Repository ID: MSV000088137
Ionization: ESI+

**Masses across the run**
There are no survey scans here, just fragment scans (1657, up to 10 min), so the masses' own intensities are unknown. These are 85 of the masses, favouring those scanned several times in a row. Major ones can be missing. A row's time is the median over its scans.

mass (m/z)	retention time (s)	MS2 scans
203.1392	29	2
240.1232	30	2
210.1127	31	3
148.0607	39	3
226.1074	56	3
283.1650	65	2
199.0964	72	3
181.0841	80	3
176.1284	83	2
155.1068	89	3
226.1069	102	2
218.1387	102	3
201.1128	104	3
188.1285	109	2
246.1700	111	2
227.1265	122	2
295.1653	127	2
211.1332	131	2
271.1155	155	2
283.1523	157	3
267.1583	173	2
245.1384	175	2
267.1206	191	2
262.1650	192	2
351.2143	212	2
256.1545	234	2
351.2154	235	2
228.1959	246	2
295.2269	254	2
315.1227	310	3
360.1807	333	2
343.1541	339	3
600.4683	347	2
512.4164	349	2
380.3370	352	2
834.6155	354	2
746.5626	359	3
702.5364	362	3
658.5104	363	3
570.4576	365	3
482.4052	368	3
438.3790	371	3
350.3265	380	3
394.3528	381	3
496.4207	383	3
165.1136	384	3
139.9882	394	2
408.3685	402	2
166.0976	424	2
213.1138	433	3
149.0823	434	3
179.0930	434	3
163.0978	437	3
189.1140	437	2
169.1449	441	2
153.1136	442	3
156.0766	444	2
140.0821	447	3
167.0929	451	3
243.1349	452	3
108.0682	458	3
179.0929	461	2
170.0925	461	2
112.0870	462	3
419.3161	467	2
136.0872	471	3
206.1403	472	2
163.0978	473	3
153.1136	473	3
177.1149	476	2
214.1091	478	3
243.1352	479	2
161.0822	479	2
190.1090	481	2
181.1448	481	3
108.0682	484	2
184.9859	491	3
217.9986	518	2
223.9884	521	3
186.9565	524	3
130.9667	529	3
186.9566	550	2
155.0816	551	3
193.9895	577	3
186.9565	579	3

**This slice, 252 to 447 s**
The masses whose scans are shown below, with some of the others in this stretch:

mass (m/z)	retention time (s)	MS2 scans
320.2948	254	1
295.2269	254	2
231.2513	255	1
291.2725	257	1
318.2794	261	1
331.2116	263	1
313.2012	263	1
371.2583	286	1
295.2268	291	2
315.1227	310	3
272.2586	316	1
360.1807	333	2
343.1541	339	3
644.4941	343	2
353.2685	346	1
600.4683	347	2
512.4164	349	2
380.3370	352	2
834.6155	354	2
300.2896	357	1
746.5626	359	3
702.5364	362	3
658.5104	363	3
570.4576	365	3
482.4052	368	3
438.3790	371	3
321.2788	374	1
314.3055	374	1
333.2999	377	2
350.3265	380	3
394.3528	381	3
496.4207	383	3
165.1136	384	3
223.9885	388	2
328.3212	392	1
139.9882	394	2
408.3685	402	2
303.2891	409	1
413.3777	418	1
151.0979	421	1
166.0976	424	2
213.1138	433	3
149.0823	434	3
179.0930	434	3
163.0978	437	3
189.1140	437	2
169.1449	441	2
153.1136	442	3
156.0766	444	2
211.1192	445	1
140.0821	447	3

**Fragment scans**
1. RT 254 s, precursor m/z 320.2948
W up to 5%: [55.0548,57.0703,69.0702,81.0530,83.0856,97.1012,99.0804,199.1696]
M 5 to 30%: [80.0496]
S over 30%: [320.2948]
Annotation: Ion C21H38NO+, likely [M]+ of C21H38NO; structure open. Estimated probability 0.85.
Assigned peaks: 55.0548 C4H7+; 57.0703 C4H9+; 69.0702 C5H9+; 80.0496 C5H6N+; 83.0856 C6H11+; 97.1012 C7H13+; 320.2948 C21H38NO+ precursor
Ranked candidates for C21H38NO [M]+: 16-pyridin-1-ium-1-ylhexadecan-1-ol, OCCCCCCCCCCCCCCCC[n+]1ccccc1 (16%); none of these (84%)

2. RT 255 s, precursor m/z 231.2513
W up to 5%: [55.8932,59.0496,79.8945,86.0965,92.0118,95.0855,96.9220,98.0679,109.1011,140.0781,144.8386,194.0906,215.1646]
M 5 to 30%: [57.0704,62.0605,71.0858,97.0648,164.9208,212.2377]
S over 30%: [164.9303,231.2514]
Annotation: Ion formula probably C14H32NO+. What was isolated is the M+1 isotope of that ion. Estimated probability 0.85.

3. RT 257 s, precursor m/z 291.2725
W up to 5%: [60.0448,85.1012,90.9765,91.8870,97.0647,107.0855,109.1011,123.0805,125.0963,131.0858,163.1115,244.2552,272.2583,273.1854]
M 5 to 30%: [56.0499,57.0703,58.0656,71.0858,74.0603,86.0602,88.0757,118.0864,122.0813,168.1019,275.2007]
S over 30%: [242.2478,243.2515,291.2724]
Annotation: Ion C16H36NO3+, likely [M+H]+ of C16H35NO3; structure open. What was isolated is the M+1 isotope of that ion. Estimated probability 0.76.

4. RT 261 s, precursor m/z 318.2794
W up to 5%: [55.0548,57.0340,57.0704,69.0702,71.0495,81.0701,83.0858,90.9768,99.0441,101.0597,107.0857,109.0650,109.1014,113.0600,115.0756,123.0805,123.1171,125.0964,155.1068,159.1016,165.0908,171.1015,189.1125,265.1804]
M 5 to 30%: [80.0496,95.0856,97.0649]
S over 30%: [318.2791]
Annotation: The ion is C21H36NO+. Estimated probability 0.97.
Assigned peaks: 55.0548 C4H7+; 57.0340 C3H5O+; 57.0704 C4H9+; 69.0702 C5H9+; 71.0495 C4H7O+; 80.0496 C5H6N+; 81.0701 C6H9+; 83.0858 C6H11+; 95.0856 C7H11+; 97.0649 C6H9O+; 107.0857 C8H11+; 109.0650 C7H9O+; 109.1014 C8H13+; 123.0805 C8H11O+; 123.1171 C9H15+; 125.0964 C8H13O+; 318.2791 C21H36NO+ precursor
Ranked candidates for C21H36NO [M]+: 16-pyridin-1-ium-1-ylhexadecanal, O=CCCCCCCCCCCCCCCC[n+]1ccccc1 (6%); CC(=O)CCCCCCCCCCCCCC[n+]1ccccc1 (in silico) (5%); none of these (89%)

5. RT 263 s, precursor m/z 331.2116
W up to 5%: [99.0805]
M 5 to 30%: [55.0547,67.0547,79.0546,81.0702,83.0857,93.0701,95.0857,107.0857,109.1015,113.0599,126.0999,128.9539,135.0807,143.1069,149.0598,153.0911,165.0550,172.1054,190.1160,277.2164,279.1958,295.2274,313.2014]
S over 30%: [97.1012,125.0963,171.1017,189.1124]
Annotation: Ion C17H31O6+, likely [M+H]+ of C17H30O6; structure open. Estimated probability 0.96.
Assigned peaks: 55.0547 C4H7+; 67.0547 C5H7+; 79.0546 C6H7+; 81.0702 C6H9+; 83.0857 C6H11+; 93.0701 C7H9+; 95.0857 C7H11+; 97.1012 C7H13+; 99.0805 C6H11O+; 107.0857 C8H11+; 109.1015 C8H13+; 113.0599 C6H9O2+; 125.0963 C8H13O+; 135.0807 C9H11O+; 143.1069 C8H15O2+; 149.0598 C9H9O2+; 153.0911 C9H13O2+; 165.0550 C9H9O3+; 171.1017 C9H15O3+; 189.1124 C9H17O4+; 313.2014 C17H29O5+ (loss of H2O)
Ranked candidates for C17H30O6 [M+H]+: O=C(O)CCCCCCCOC(=O)CCCCCCCC(=O)O (in silico) (10%); none of these (90%)

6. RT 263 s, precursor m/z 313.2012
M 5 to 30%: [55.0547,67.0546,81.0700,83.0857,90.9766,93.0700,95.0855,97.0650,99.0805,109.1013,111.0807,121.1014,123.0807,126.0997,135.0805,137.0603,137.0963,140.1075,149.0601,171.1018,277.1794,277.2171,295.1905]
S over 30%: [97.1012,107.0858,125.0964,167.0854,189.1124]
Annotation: Elutes with scan 5, and together they fit one molecule, C17H30O6, as [M+H]+ there and [M+H-H2O]+ here. That would make the ion C17H29O5+.
Assigned peaks: 55.0547 C4H7+; 67.0546 C5H7+; 81.0700 C6H9+; 83.0857 C6H11+; 93.0700 C7H9+; 95.0855 C7H11+; 97.0650 C6H9O+; 97.1012 C7H13+; 99.0805 C6H11O+; 107.0858 C8H11+; 109.1013 C8H13+; 111.0807 C7H11O+; 121.1014 C9H13+; 123.0807 C8H11O+; 125.0964 C8H13O+; 135.0805 C9H11O+; 137.0603 C8H9O2+; 137.0963 C9H13O+; 149.0601 C9H9O2+; 167.0854 C13H11+; 171.1018 C9H15O3+; 189.1124 C9H17O4+; 277.1794 C17H25O3+ (loss of 2 H2O); 295.1905 C17H27O4+ (loss of H2O)

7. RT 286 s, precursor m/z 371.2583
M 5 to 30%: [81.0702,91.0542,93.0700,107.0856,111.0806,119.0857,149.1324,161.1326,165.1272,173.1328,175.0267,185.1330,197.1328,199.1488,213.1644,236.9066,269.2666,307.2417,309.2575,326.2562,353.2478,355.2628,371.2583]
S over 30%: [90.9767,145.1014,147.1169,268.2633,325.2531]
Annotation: The ion is C24H35O3+. This scan alone may not settle the call. Estimated probability 0.97.
Assigned peaks: 81.0702 C6H9+; 91.0542 C7H7+; 93.0700 C7H9+; 107.0856 C8H11+; 111.0806 C7H11O+; 119.0857 C9H11+; 145.1014 C11H13+; 147.1169 C11H15+; 149.1324 C11H17+; 161.1326 C12H17+; 165.1272 C11H17O+; 173.1328 C13H17+; 185.1330 C14H17+; 197.1328 C15H17+; 199.1488 C15H19+; 213.1644 C16H21+; 307.2417 C23H31+ (loss of CH2O2 + H2O); 309.2575 C23H33+ (loss of CH2O3); 325.2531 C23H33O+ (loss of CH2O2); 353.2478 C24H33O2+ (loss of H2O); 371.2583 C24H35O3+ precursor
Ranked candidates for C24H36O4 [M+H-H2O]+: 3,12-Diketocholanic acid, CC(CCC(=O)O)C1CCC2C3CCC4CC(=O)CCC4(C)C3CC(=O)C12C (38%); none of these (62%)

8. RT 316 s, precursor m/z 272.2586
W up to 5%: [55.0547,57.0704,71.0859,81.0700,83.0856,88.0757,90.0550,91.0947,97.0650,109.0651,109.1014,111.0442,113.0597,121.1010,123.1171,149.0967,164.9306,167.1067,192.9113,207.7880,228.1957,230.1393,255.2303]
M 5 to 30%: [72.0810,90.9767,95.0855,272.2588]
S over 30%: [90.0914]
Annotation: Ion C16H34NO2+, likely [M+H]+ of C16H33NO2; structure open. Estimated probability 0.96.
Assigned peaks: 57.0704 C4H9+; 72.0810 C4H10N+; 81.0700 C6H9+; 90.0914 C4H12NO+; 95.0855 C7H11+; 97.0650 C6H9O+; 109.1014 C8H13+; 272.2588 C16H34NO2+ precursor

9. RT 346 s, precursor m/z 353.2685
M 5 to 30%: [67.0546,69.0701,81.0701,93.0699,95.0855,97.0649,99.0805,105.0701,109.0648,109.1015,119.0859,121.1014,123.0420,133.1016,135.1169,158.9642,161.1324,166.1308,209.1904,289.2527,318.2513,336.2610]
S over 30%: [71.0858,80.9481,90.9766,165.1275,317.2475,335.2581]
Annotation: The ion is C21H37O4+. Estimated probability 1.00.
Assigned peaks: 67.0546 C5H7+; 69.0701 C5H9+; 71.0858 C5H11+; 81.0701 C6H9+; 93.0699 C7H9+; 95.0855 C7H11+; 97.0649 C6H9O+; 99.0805 C6H11O+; 105.0701 C8H9+; 109.0648 C7H9O+; 109.1015 C8H13+; 119.0859 C9H11+; 121.1014 C9H13+; 133.1016 C10H13+; 135.1169 C10H15+; 161.1324 C12H17+; 165.1275 C11H17O+; 209.1904 C14H25O+; 289.2527 C20H33O+ (loss of CH2O2 + H2O); 317.2475 C21H33O2+ (loss of 2 H2O); 335.2581 C21H35O3+ (loss of H2O)

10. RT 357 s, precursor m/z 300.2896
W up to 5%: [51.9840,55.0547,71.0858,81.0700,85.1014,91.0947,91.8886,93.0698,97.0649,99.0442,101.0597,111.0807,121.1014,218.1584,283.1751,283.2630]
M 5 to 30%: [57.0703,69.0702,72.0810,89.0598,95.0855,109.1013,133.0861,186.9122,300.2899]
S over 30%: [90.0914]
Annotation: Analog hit: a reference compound | CCCCCCCCCCCCCC(=O)NC(CCC)C(=O)O | [M+H]+ | delta -27.9949 | -CO. 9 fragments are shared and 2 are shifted. Likely C18H37NO2, observed as [M+H]+. The link is tentative.
Assigned peaks: 55.0547 C4H7+; 57.0703 C4H9+; 69.0702 C5H9+; 71.0858 C5H11+; 72.0810 C4H10N+; 81.0700 C6H9+; 85.1014 C6H13+; 90.0914 C4H12NO+; 93.0698 C7H9+; 95.0855 C7H11+; 109.1013 C8H13+; 121.1014 C9H13+; 300.2899 C18H38NO2+ precursor

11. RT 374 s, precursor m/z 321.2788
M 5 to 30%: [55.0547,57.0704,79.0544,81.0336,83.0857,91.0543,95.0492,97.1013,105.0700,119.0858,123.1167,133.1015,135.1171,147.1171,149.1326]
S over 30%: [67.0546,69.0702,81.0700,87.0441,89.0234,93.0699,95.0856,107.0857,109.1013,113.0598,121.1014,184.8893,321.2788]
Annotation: The ion is C21H37O2+. Estimated probability 1.00.
Assigned peaks: 55.0547 C4H7+; 57.0704 C4H9+; 67.0546 C5H7+; 69.0702 C5H9+; 79.0544 C6H7+; 81.0336 C5H5O+; 81.0700 C6H9+; 83.0857 C6H11+; 87.0441 C4H7O2+; 91.0543 C7H7+; 93.0699 C7H9+; 95.0492 C6H7O+; 95.0856 C7H11+; 97.1013 C7H13+; 105.0700 C8H9+; 107.0857 C8H11+; 109.1013 C8H13+; 113.0598 C6H9O2+; 119.0858 C9H11+; 121.1014 C9H13+; 123.1167 C9H15+; 133.1015 C10H13+; 135.1171 C10H15+; 147.1171 C11H15+; 149.1326 C11H17+; 321.2788 C21H37O2+ precursor

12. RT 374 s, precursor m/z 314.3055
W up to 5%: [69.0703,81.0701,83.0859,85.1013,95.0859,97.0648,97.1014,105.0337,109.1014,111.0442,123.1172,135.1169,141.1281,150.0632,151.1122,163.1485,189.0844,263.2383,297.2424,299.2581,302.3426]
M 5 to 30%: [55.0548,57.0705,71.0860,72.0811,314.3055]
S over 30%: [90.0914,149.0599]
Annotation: Ion C19H40NO2+, likely [M+H]+ of C19H39NO2; structure open. Estimated probability 0.85.
Assigned peaks: 55.0548 C4H7+; 57.0705 C4H9+; 71.0860 C5H11+; 72.0811 C4H10N+; 81.0701 C6H9+; 90.0914 C4H12NO+; 97.1014 C7H13+; 109.1014 C8H13+; 314.3055 C19H40NO2+ precursor

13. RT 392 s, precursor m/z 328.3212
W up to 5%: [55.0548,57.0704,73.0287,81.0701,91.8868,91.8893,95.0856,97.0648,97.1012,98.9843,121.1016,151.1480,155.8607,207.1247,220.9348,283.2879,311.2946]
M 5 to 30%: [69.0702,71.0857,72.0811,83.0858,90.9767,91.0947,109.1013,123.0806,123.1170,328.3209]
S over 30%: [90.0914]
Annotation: Level 3: related to the [M+H]+ ion of Palmitoylethanolamide, CCCCCCCCCCCCCCCC(=O)NCCO, with +C2H4 (+28.0313 Da). 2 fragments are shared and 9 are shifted. That gives C20H41NO2 ([M+H]+). The link is tentative.
Assigned peaks: 55.0548 C4H7+; 57.0704 C4H9+; 69.0702 C5H9+; 71.0857 C5H11+; 72.0811 C4H10N+; 81.0701 C6H9+; 83.0858 C6H11+; 90.0914 C4H12NO+; 95.0856 C7H11+; 97.1012 C7H13+; 109.1013 C8H13+; 123.1170 C9H15+; 151.1480 C11H19+; 311.2946 C20H39O2+ (loss of NH3); 328.3209 C20H42NO2+ precursor

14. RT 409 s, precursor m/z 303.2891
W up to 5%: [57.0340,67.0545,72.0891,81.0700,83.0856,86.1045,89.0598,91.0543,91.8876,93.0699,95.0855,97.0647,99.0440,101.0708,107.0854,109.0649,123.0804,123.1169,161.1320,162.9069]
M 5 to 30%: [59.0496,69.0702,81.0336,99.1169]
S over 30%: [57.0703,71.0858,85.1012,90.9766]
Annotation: Ion C18H39O3+, likely [M+H]+ of C18H38O3; structure open. Estimated probability 0.93.
Assigned peaks: 57.0703 C4H9+; 59.0496 C3H7O+; 69.0702 C5H9+; 71.0858 C5H11+; 85.1012 C6H13+; 95.0855 C7H11+; 99.1169 C7H15+

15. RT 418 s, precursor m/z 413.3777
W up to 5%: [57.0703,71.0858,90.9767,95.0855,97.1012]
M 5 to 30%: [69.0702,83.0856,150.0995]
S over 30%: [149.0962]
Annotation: The ion is C29H49O+. Estimated probability 0.99.
Assigned peaks: 69.0702 C5H9+; 83.0856 C6H11+; 97.1012 C7H13+; 149.0962 C10H13O+

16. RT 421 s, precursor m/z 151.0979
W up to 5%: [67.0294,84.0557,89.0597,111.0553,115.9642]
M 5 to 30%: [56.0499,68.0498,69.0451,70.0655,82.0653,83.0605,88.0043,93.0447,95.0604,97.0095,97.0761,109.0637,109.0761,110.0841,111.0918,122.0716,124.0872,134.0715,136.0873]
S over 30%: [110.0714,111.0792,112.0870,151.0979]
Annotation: The ion is C7H11N4+. Estimated probability 0.99.
Assigned peaks: 56.0499 C3H6N+ (loss of C4H5N3); 67.0294 C3H3N2+ (loss of C4H8N2); 68.0498 C4H6N+ (loss of C3H5N3); 69.0451 C3H5N2+ (loss of C4H6N2); 70.0655 C4H8N+ (loss of C3H3N3); 82.0653 C5H8N+ (loss of C2H3N3); 83.0605 C4H7N2+ (loss of C3H4N2); 84.0557 C3H6N3+ (loss of C4H5N); 93.0447 C5H5N2+ (loss of C2H6N2); 95.0604 C5H7N2+ (loss of C2H4N2); 97.0761 C5H9N2+ (loss of C2H2N2); 109.0637 C5H7N3+•; 109.0761 C6H9N2+ (loss of CH2N2); 110.0714 C5H8N3+ (loss of C2H3N); 111.0918 C6H11N2+ (loss of CN2); 112.0870 C5H10N3+ (loss of C2HN); 122.0716 C6H8N3+ (loss of CH3N); 124.0872 C6H10N3+ (loss of HCN); 134.0715 C7H8N3+ (loss of NH3); 151.0979 C7H11N4+ precursor

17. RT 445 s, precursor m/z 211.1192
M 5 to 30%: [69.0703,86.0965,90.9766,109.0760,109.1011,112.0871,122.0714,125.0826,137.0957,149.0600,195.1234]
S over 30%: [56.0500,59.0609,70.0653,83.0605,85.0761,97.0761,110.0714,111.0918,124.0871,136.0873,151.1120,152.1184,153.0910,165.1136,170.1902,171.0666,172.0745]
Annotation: The ion is C9H15N4O2+. Another ion of the same compound would help confirm this. Estimated probability 0.96.
Assigned peaks: 56.0500 C3H6N+; 59.0609 C2H7N2+; 69.0703 C5H9+; 70.0653 C4H8N+; 83.0605 C4H7N2+; 85.0761 C4H9N2+; 86.0965 C5H12N+; 97.0761 C5H9N2+; 109.0760 C6H9N2+; 110.0714 C5H8N3+; 111.0918 C6H11N2+; 112.0871 C5H10N3+ (loss of C4H5NO2); 122.0714 C6H8N3+ (loss of C3H7NO2); 124.0871 C6H10N3+ (loss of C3H5NO2); 125.0826 C5H9N4+ (loss of C4H6O2); 136.0873 C7H10N3+ (loss of C2H5NO2); 152.1184 C8H14N3+ (loss of CHNO2); 165.1136 C8H13N4+ (loss of CH2O2)

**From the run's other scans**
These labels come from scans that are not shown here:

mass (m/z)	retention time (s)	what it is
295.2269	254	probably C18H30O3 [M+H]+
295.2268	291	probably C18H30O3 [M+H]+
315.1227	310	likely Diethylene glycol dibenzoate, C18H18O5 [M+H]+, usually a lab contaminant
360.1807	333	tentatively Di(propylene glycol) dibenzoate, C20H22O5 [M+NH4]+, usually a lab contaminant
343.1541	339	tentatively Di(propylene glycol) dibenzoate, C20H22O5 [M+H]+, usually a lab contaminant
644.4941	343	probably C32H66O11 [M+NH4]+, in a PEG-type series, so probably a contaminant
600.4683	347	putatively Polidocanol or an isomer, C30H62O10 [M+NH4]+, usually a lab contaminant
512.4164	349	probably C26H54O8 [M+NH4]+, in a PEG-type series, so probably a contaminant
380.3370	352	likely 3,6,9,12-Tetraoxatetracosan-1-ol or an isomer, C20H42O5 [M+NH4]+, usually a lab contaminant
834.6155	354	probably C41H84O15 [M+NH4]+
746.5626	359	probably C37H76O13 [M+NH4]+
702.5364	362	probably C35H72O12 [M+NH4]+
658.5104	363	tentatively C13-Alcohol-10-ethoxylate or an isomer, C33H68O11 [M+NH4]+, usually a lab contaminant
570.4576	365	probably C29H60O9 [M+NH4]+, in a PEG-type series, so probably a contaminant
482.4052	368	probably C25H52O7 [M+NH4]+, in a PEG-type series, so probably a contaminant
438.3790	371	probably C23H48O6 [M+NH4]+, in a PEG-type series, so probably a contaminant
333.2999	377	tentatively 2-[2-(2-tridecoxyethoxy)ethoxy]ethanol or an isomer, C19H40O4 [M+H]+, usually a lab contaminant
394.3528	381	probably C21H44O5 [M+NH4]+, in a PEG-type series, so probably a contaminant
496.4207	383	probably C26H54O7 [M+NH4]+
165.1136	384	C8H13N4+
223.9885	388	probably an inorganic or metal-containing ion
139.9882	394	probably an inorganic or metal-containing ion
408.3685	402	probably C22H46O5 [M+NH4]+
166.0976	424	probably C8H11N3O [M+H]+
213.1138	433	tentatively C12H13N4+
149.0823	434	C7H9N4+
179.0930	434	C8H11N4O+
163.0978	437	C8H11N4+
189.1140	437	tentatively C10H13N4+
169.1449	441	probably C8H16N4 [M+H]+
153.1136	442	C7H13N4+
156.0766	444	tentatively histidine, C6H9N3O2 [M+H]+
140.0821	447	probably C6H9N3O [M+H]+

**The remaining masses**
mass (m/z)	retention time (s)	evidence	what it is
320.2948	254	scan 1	probably C21H38NO [M]+
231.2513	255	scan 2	perhaps an isotope peak of C14H32NO+
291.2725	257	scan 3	perhaps an isotope peak of C16H36NO3+
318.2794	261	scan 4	C21H36NO+
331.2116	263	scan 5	probably C17H30O6 [M+H]+
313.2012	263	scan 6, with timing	probably [M+H-H2O]+ of the molecule that gives 331.2116 (C17H30O6)
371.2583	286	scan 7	probably C24H35O3+
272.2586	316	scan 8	probably C16H33NO2 [M+H]+
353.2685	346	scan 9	C21H37O4+
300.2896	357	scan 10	probably C18H37NO2 [M+H]+
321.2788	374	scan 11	C21H37O2+
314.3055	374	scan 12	probably C19H39NO2 [M+H]+
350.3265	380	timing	probably [M+NH4]+ of the molecule that gives 333.2999 (tentatively 2-[2-(2-tridecoxyethoxy)ethoxy]ethanol or an isomer), usually a lab contaminant
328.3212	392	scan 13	probably C20H41NO2 [M+H]+
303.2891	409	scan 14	probably C18H38O3 [M+H]+
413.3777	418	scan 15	C29H49O+
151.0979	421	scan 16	C7H11N4+
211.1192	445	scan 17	probably C9H15N4O2+

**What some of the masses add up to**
- At 263 s, 2 masses probably come from one molecule, C17H30O6: 331.2116 [M+H]+ and 313.2012 [M+H-H2O]+.
- At 377 s, 2 masses probably come from one molecule, tentatively 2-[2-(2-tridecoxyethoxy)ethoxy]ethanol or an isomer (C19H40O4), usually a lab contaminant: 333.2999 [M+H]+ and 350.3265 [M+NH4]+.